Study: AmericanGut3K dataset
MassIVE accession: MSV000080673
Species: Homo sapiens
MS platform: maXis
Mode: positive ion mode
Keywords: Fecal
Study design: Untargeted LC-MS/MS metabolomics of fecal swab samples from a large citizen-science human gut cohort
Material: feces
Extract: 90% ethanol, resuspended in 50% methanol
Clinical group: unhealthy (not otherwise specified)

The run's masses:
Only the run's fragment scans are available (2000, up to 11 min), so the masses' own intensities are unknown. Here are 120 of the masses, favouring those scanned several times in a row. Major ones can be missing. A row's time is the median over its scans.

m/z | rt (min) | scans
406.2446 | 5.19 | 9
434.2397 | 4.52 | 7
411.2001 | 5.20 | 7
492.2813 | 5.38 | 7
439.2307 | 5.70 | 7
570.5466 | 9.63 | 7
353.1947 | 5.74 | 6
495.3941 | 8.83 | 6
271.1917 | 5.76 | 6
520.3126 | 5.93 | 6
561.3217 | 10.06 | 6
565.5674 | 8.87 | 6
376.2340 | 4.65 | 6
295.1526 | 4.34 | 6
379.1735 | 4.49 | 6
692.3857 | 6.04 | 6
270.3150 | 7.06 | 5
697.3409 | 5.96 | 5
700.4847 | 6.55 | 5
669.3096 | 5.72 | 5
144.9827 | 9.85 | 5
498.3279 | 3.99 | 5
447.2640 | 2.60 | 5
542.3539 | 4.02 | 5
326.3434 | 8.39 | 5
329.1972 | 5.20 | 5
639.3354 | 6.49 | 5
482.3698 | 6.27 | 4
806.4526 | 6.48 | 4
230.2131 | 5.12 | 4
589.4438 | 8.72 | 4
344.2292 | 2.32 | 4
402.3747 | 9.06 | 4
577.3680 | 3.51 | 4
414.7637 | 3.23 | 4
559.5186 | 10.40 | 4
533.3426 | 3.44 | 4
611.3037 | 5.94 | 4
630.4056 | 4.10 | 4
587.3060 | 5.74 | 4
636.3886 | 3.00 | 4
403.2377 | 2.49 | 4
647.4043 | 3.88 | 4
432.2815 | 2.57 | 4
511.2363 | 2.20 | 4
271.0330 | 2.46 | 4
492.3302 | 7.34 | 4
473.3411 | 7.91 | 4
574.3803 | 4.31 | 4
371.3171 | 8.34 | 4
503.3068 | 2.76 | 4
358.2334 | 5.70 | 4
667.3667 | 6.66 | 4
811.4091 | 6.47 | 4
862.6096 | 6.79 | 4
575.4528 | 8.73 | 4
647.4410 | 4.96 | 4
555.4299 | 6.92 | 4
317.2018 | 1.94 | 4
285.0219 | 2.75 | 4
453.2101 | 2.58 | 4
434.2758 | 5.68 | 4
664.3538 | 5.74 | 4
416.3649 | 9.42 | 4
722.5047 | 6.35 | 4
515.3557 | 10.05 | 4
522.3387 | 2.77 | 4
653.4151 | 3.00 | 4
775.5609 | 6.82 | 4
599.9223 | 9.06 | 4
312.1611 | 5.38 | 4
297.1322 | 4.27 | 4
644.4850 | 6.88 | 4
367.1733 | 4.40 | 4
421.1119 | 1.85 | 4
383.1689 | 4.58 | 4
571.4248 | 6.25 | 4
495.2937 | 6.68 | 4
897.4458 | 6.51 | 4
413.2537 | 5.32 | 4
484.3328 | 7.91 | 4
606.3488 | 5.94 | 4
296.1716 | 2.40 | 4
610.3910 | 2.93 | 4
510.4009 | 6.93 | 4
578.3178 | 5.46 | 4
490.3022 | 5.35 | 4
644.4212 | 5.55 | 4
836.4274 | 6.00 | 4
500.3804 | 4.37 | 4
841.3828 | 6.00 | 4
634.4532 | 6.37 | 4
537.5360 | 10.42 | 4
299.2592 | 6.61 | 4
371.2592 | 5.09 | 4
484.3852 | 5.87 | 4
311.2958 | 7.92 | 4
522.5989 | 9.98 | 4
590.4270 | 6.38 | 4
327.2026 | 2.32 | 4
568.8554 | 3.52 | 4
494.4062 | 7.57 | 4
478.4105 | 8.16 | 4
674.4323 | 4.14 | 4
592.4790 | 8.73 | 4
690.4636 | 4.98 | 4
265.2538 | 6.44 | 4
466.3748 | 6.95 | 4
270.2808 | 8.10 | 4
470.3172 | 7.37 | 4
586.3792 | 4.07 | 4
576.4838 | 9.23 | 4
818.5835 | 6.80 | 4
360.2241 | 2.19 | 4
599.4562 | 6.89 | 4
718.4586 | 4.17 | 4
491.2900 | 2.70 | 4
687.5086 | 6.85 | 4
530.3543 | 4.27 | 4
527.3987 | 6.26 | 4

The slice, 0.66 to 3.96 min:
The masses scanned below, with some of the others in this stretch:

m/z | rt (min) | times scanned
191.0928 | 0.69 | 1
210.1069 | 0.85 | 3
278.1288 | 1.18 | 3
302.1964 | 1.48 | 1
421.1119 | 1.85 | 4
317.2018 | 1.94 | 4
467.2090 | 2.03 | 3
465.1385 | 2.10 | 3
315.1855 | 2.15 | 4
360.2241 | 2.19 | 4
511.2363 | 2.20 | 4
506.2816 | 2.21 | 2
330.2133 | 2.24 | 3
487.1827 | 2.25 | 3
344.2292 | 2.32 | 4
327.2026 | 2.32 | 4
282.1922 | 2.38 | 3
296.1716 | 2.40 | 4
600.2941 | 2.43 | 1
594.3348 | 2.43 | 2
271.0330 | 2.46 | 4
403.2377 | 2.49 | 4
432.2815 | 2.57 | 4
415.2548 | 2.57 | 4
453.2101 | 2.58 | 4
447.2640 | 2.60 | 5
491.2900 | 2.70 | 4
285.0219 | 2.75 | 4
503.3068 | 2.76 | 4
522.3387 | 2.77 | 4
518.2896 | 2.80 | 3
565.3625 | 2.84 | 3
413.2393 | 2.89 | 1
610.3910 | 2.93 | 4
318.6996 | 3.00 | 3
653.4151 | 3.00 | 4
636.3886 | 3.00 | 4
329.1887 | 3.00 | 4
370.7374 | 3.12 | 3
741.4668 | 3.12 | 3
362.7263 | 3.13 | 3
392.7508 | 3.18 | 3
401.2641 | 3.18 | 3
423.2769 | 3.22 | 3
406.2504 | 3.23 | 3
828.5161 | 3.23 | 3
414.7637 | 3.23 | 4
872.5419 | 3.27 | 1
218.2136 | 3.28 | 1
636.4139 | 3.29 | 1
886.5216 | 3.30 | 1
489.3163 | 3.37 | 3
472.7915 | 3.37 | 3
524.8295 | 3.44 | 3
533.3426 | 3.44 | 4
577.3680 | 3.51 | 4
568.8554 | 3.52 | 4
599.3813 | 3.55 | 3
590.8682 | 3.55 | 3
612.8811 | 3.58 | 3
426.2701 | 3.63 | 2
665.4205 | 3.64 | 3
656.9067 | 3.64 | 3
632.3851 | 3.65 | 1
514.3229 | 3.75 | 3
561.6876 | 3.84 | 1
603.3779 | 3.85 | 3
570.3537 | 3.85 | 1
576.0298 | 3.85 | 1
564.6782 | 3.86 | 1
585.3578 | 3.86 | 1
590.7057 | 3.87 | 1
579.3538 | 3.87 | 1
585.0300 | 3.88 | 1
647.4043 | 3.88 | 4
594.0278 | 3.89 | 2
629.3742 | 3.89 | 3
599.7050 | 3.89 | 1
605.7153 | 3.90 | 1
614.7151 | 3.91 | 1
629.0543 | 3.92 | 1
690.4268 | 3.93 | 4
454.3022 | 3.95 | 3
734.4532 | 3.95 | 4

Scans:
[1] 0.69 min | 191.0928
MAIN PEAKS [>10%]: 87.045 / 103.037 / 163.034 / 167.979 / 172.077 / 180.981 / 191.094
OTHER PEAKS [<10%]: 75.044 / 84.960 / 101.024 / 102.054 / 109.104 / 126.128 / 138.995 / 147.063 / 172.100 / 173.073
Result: Small ions: 126.128 C8H16N+, 87.045 C4H7O2+, 75.044 C3H7O2+.

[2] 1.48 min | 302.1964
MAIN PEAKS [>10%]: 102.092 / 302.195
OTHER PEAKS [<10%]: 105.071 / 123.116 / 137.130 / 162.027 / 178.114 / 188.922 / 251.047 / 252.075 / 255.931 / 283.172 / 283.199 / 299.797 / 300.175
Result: Best ion formula, uncertain: C15H28NO5+. A better scan would help confirm this.

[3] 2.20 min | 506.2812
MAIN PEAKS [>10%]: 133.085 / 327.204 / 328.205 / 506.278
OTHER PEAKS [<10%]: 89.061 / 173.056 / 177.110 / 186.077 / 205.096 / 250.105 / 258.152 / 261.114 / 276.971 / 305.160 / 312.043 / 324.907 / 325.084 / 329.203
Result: Best ion formula, uncertain: C20H44NO13+. A better scan would help confirm this. Confidence 0.90.
Assigned peaks: m/z 327.204 C17H29NO5+• | m/z 506.278 precursor

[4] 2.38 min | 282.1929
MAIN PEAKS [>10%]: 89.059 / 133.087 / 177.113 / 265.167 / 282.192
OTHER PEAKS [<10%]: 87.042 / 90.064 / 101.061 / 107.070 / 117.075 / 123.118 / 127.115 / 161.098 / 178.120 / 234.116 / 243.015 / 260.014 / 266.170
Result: Best ion formula, uncertain: C12H28NO6+. A better scan would help confirm this. Confidence 0.83.
Assigned peaks: m/z 89.059 C4H9O2+ (loss of C8H19NO4) | m/z 107.070 C4H11O3+ (loss of C8H17NO3) | m/z 282.192 precursor

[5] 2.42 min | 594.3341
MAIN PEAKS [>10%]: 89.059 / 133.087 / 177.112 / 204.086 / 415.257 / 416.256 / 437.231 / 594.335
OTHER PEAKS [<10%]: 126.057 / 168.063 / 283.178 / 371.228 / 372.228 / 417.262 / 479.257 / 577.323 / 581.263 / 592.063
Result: The ion is C24H52NO15+. Confidence 0.98. Likely class: Organooxygen compounds.
Assigned peaks: m/z 89.059 C4H9O2+ | m/z 204.086 C8H14NO5+ | m/z 371.228 C16H35O9+ | m/z 415.257 C21H37NO7+• | m/z 594.335 precursor

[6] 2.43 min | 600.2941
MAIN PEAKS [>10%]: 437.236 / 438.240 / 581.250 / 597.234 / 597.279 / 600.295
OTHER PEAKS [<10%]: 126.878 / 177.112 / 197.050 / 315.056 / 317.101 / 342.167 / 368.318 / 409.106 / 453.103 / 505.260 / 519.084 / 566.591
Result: Tentative formulas, best first: C29H47NO10P+ 0.11.

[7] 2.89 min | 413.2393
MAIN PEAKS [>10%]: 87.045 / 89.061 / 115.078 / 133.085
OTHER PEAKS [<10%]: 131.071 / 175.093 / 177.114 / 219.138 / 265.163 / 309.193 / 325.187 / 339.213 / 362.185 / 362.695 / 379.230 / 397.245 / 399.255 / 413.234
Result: C18H37O10+; most likely C18H36O10 as [M+H]+. No structure assigned. Confidence 0.90.
Assigned peaks: m/z 87.045 C4H7O2+ | m/z 131.071 C6H11O3+ | m/z 219.138 C14H19O2+ | m/z 265.163 C12H25O6+ (loss of C6H12O4) | m/z 413.234 precursor
Possible structures for C18H36O10 [M+H]+ (probability): CC(=O)OCCOCCOCCOCCOCCOCCOCCOCCO (in silico), p=0.15 | OCCOCCOCCOC=COCCOCCOCCOCCOCCO, p=0.08 | COC(=O)CCOCCOCCOCCOCCOCCOCCOCCO, p=0.07 | something else, p=0.70

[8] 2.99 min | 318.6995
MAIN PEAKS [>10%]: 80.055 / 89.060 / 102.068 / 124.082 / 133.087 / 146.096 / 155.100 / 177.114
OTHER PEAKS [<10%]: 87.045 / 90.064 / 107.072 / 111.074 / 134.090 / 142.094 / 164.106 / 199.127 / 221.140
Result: Small ions: 89.060 C4H9O2+.

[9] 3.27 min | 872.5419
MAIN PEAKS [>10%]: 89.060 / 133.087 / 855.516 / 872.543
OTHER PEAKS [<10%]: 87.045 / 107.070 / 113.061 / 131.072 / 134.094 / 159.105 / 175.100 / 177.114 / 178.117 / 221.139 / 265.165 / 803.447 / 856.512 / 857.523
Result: The ion is C38H82NO20+. Confidence 0.97. Likely class: Organooxygen compounds.
Assigned peaks: m/z 87.045 C4H7O2+ | m/z 89.060 C4H9O2+ | m/z 221.139 C10H21O5+ | m/z 265.165 C12H25O6+ | m/z 855.516 C38H79O20+ (loss of NH3) | m/z 856.512 C37H78NO20+ (loss of CH4) | m/z 872.543 precursor

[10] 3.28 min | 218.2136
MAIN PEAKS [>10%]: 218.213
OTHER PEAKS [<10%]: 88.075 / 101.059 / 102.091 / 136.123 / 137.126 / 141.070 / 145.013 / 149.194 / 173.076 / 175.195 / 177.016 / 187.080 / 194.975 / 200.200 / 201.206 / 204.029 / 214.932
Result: Not annotated.

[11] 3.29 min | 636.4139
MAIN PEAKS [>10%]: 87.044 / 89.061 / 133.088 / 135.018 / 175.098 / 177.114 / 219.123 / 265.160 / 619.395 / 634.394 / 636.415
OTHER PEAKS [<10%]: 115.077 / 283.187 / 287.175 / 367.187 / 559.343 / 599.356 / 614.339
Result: Best ion formula, uncertain: C28H62NO14+. This spectrum alone may not be enough to confirm it.

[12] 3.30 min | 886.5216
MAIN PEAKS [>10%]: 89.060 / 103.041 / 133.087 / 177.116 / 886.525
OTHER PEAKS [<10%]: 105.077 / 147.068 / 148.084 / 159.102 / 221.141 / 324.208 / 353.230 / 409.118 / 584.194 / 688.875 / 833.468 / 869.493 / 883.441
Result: Losses from the precursor: NH3 to 869.493. Small ions: 159.102 C8H15O3+, 89.060 C4H9O2+.

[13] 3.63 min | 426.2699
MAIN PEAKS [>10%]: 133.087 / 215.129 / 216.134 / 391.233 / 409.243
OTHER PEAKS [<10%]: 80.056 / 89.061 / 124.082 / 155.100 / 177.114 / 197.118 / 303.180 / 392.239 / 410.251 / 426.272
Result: The ion is C19H40NO9+. Confidence 0.99.
Assigned peaks: m/z 215.129 C14H17NO+• | m/z 391.233 C19H35O8+ (loss of H2O + NH3) | m/z 409.243 C19H37O9+ (loss of NH3) | m/z 426.272 precursor

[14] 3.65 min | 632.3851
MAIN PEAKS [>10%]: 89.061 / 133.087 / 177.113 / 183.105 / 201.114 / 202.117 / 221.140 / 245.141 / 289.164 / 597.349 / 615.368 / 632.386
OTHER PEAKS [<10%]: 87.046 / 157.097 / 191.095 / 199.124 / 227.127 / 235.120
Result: The ion is C28H58NO14+. Confidence 0.99.
Assigned peaks: m/z 183.105 C13H13N+• | m/z 201.114 C13H15NO+• | m/z 221.140 C13H19NO2+• | m/z 227.127 C12H19O4+ | m/z 245.141 C15H19NO2+• | m/z 289.164 C14H25O6+ | m/z 597.349 C28H53O13+ (loss of H2O + NH3) | m/z 632.386 precursor

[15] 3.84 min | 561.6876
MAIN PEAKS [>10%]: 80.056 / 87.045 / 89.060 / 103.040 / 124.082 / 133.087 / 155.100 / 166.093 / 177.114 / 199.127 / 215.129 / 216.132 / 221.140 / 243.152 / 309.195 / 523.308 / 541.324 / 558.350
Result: Small ions: 89.060 C4H9O2+, 87.045 C4H7O2+.

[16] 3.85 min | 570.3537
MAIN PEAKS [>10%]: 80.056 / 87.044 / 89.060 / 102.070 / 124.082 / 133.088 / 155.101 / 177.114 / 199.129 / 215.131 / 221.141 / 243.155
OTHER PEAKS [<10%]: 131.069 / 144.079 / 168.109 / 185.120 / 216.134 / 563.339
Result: Small ions: 89.060 C4H9O2+, 87.044 C4H7O2+.

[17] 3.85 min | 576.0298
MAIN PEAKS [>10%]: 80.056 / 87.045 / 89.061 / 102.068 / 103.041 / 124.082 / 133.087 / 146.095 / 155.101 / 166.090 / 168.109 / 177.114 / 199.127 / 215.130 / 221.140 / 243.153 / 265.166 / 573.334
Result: Small ions: 89.061 C4H9O2+, 87.045 C4H7O2+.

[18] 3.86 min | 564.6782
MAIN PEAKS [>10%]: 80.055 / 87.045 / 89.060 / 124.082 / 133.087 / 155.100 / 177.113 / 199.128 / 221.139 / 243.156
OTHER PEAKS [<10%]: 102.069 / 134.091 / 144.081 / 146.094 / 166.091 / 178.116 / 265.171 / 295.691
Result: Small ions: 144.081 C10H10N+, 89.060 C4H9O2+, 87.045 C4H7O2+.

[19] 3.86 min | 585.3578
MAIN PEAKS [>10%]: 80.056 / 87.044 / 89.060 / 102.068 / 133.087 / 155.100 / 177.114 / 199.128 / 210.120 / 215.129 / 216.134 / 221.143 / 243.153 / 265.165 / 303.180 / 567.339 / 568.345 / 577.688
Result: Small ions: 89.060 C4H9O2+, 87.044 C4H7O2+.

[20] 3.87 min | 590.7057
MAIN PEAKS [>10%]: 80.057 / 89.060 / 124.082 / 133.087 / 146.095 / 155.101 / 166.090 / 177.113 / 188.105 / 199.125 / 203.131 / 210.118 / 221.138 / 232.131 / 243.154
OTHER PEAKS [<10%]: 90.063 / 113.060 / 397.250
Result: Small ions: 113.060 C6H9O2+, 89.060 C4H9O2+.

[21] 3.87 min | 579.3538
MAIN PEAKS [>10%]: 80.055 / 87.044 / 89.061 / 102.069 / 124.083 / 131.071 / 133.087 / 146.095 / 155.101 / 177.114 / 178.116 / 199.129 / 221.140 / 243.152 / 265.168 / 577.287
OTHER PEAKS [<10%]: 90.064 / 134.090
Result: Best ion formula, uncertain: C32H51O9+. A better scan would help confirm this.

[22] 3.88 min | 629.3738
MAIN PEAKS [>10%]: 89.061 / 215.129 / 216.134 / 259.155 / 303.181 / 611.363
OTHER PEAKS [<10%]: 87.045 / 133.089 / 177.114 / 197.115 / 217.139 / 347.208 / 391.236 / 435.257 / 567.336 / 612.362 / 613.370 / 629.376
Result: Best ion formula, uncertain: C29H57O14+. A better scan would help confirm this.

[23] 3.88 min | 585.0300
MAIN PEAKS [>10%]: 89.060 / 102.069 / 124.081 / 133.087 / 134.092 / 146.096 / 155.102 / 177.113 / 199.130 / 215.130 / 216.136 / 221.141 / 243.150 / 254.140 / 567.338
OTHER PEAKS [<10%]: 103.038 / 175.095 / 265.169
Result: Small ions: 146.096 C10H12N+, 89.060 C4H9O2+.

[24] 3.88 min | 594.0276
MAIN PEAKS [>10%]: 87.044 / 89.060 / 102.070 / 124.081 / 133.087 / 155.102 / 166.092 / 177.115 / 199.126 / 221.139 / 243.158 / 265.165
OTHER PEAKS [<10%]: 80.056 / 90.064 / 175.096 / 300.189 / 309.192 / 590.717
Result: Small ions: 89.060 C4H9O2+, 87.044 C4H7O2+.

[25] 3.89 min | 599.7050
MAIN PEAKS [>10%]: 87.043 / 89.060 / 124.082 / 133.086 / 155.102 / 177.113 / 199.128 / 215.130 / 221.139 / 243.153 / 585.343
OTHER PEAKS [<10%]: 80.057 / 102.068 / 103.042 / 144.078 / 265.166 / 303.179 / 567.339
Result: Small ions: 89.060 C4H9O2+, 87.043 C4H7O2+.

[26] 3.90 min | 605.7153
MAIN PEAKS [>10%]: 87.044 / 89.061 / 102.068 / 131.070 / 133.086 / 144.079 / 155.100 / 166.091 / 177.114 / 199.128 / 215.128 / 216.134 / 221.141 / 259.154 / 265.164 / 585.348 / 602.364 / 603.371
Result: Small ions: 89.061 C4H9O2+, 87.044 C4H7O2+.

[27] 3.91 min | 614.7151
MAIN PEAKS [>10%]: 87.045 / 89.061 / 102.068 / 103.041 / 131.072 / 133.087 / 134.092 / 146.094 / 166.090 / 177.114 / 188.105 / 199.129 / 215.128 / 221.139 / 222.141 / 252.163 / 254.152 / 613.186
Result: Small ions: 89.061 C4H9O2+.

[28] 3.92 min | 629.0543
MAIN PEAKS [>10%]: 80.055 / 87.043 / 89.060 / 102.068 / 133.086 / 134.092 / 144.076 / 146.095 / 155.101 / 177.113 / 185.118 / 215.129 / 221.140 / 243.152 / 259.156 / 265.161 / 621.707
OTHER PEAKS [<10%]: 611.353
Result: Small ions: 146.095 C10H12N+, 144.076 C5H10N3O2+, 89.060 C4H9O2+, 87.043 C4H7O2+.

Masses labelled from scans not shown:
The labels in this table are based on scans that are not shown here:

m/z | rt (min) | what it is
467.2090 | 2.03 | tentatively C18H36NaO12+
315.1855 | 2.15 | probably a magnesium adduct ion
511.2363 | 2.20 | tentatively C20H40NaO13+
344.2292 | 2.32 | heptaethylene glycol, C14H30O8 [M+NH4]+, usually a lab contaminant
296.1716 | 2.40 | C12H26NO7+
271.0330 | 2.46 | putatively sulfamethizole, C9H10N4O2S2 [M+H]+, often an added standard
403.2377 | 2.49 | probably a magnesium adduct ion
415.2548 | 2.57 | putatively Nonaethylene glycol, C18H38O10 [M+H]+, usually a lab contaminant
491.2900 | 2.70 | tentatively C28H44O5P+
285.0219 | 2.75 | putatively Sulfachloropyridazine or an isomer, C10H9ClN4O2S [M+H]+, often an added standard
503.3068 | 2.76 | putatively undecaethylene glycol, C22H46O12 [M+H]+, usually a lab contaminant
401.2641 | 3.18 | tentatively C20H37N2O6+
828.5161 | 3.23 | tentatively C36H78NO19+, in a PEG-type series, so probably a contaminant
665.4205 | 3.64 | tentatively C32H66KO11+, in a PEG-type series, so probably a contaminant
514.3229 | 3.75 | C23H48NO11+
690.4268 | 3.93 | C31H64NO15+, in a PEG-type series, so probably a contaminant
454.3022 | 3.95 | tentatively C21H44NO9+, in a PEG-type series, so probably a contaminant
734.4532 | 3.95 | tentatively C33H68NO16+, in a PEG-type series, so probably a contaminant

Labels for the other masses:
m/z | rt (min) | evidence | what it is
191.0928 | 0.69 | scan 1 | unlabelled
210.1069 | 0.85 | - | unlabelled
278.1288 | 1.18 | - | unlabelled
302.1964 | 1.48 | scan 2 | tentatively C15H28NO5+
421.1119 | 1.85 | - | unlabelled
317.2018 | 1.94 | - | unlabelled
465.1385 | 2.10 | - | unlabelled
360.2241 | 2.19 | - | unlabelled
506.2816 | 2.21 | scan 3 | tentatively C20H44NO13+
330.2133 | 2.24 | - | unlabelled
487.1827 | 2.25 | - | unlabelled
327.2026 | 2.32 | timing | probably [M+H]+ of the molecule that gives 344.2292 (heptaethylene glycol), usually a lab contaminant
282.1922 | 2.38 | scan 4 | tentatively C12H28NO6+
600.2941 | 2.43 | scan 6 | unlabelled
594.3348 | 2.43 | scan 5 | C24H52NO15+
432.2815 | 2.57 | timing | probably [M+NH4]+ of the molecule that gives 415.2548 (putatively Nonaethylene glycol), usually a lab contaminant
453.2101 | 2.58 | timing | probably [M+K]+ of the molecule that gives 415.2548 (putatively Nonaethylene glycol), usually a lab contaminant
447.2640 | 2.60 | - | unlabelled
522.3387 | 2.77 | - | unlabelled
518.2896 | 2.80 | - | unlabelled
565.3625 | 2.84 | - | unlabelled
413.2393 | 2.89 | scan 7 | probably C18H36O10 [M+H]+
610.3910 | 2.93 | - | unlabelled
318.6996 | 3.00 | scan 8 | unlabelled
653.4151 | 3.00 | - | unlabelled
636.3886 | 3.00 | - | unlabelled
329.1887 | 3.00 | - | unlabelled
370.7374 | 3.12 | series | probably a PEG-type polymer or detergent, in a series with steps of C2H4O
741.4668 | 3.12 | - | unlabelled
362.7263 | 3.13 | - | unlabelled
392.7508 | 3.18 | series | probably a PEG-type polymer or detergent, in a series with steps of C2H4O
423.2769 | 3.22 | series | probably a PEG-type polymer or detergent, in a series with steps of C2H4O
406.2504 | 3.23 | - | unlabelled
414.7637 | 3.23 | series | probably a PEG-type polymer or detergent, in a series with steps of C2H4O
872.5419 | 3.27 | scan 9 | C38H82NO20+, in a PEG-type series, so probably a contaminant
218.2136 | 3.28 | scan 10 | unlabelled
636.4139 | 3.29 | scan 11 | tentatively C28H62NO14+
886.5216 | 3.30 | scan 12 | unlabelled
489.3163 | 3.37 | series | probably a PEG-type polymer or detergent, in a series with steps of C2H4O
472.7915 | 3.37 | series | probably a PEG-type polymer or detergent, in a series with steps of C2H4O
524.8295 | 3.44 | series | probably a PEG-type polymer or detergent, in a series with steps of C2H4O
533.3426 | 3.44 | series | probably a PEG-type polymer or detergent, in a series with steps of C2H4O
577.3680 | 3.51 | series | probably a PEG-type polymer or detergent, in a series with steps of C2H4O
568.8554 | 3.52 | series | probably a PEG-type polymer or detergent, in a series with steps of C2H4O
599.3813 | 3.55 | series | probably a PEG-type polymer or detergent, in a series with steps of C2H4O
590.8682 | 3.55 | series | probably a PEG-type polymer or detergent, in a series with steps of C2H4O
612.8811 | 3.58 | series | probably a PEG-type polymer or detergent, in a series with steps of C2H4O
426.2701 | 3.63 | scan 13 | C19H40NO9+
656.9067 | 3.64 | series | probably a PEG-type polymer or detergent, in a series with steps of C2H4O
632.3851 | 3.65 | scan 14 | C28H58NO14+
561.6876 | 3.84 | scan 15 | unlabelled
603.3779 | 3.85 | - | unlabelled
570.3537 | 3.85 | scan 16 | unlabelled
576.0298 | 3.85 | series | probably a PEG-type polymer or detergent, in a series with steps of C2H4O
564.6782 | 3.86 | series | probably a PEG-type polymer or detergent, in a series with steps of C2H4O
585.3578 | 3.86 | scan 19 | unlabelled
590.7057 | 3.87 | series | probably a PEG-type polymer or detergent, in a series with steps of C2H4O
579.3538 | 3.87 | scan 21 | tentatively C32H51O9+, in a PEG-type series, so probably a contaminant
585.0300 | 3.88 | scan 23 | unlabelled
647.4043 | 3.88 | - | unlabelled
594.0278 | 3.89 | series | probably a PEG-type polymer or detergent, in a series with steps of C2H4O
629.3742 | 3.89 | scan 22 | tentatively C29H57O14+, in a PEG-type series, so probably a contaminant
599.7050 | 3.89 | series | probably a PEG-type polymer or detergent, in a series with steps of C2H4O
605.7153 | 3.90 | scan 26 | unlabelled
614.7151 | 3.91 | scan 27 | unlabelled
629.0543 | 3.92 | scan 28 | unlabelled

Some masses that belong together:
- At 2.32 min, 2 masses probably come from one molecule, heptaethylene glycol (C14H30O8), usually a lab contaminant: 344.2292 [M+NH4]+ and 327.2026 [M+H]+.
- At 2.57 min, 3 masses probably come from one molecule, putatively Nonaethylene glycol (C18H38O10), usually a lab contaminant: 415.2548 [M+H]+, 432.2815 [M+NH4]+ and 453.2101 [M+K]+.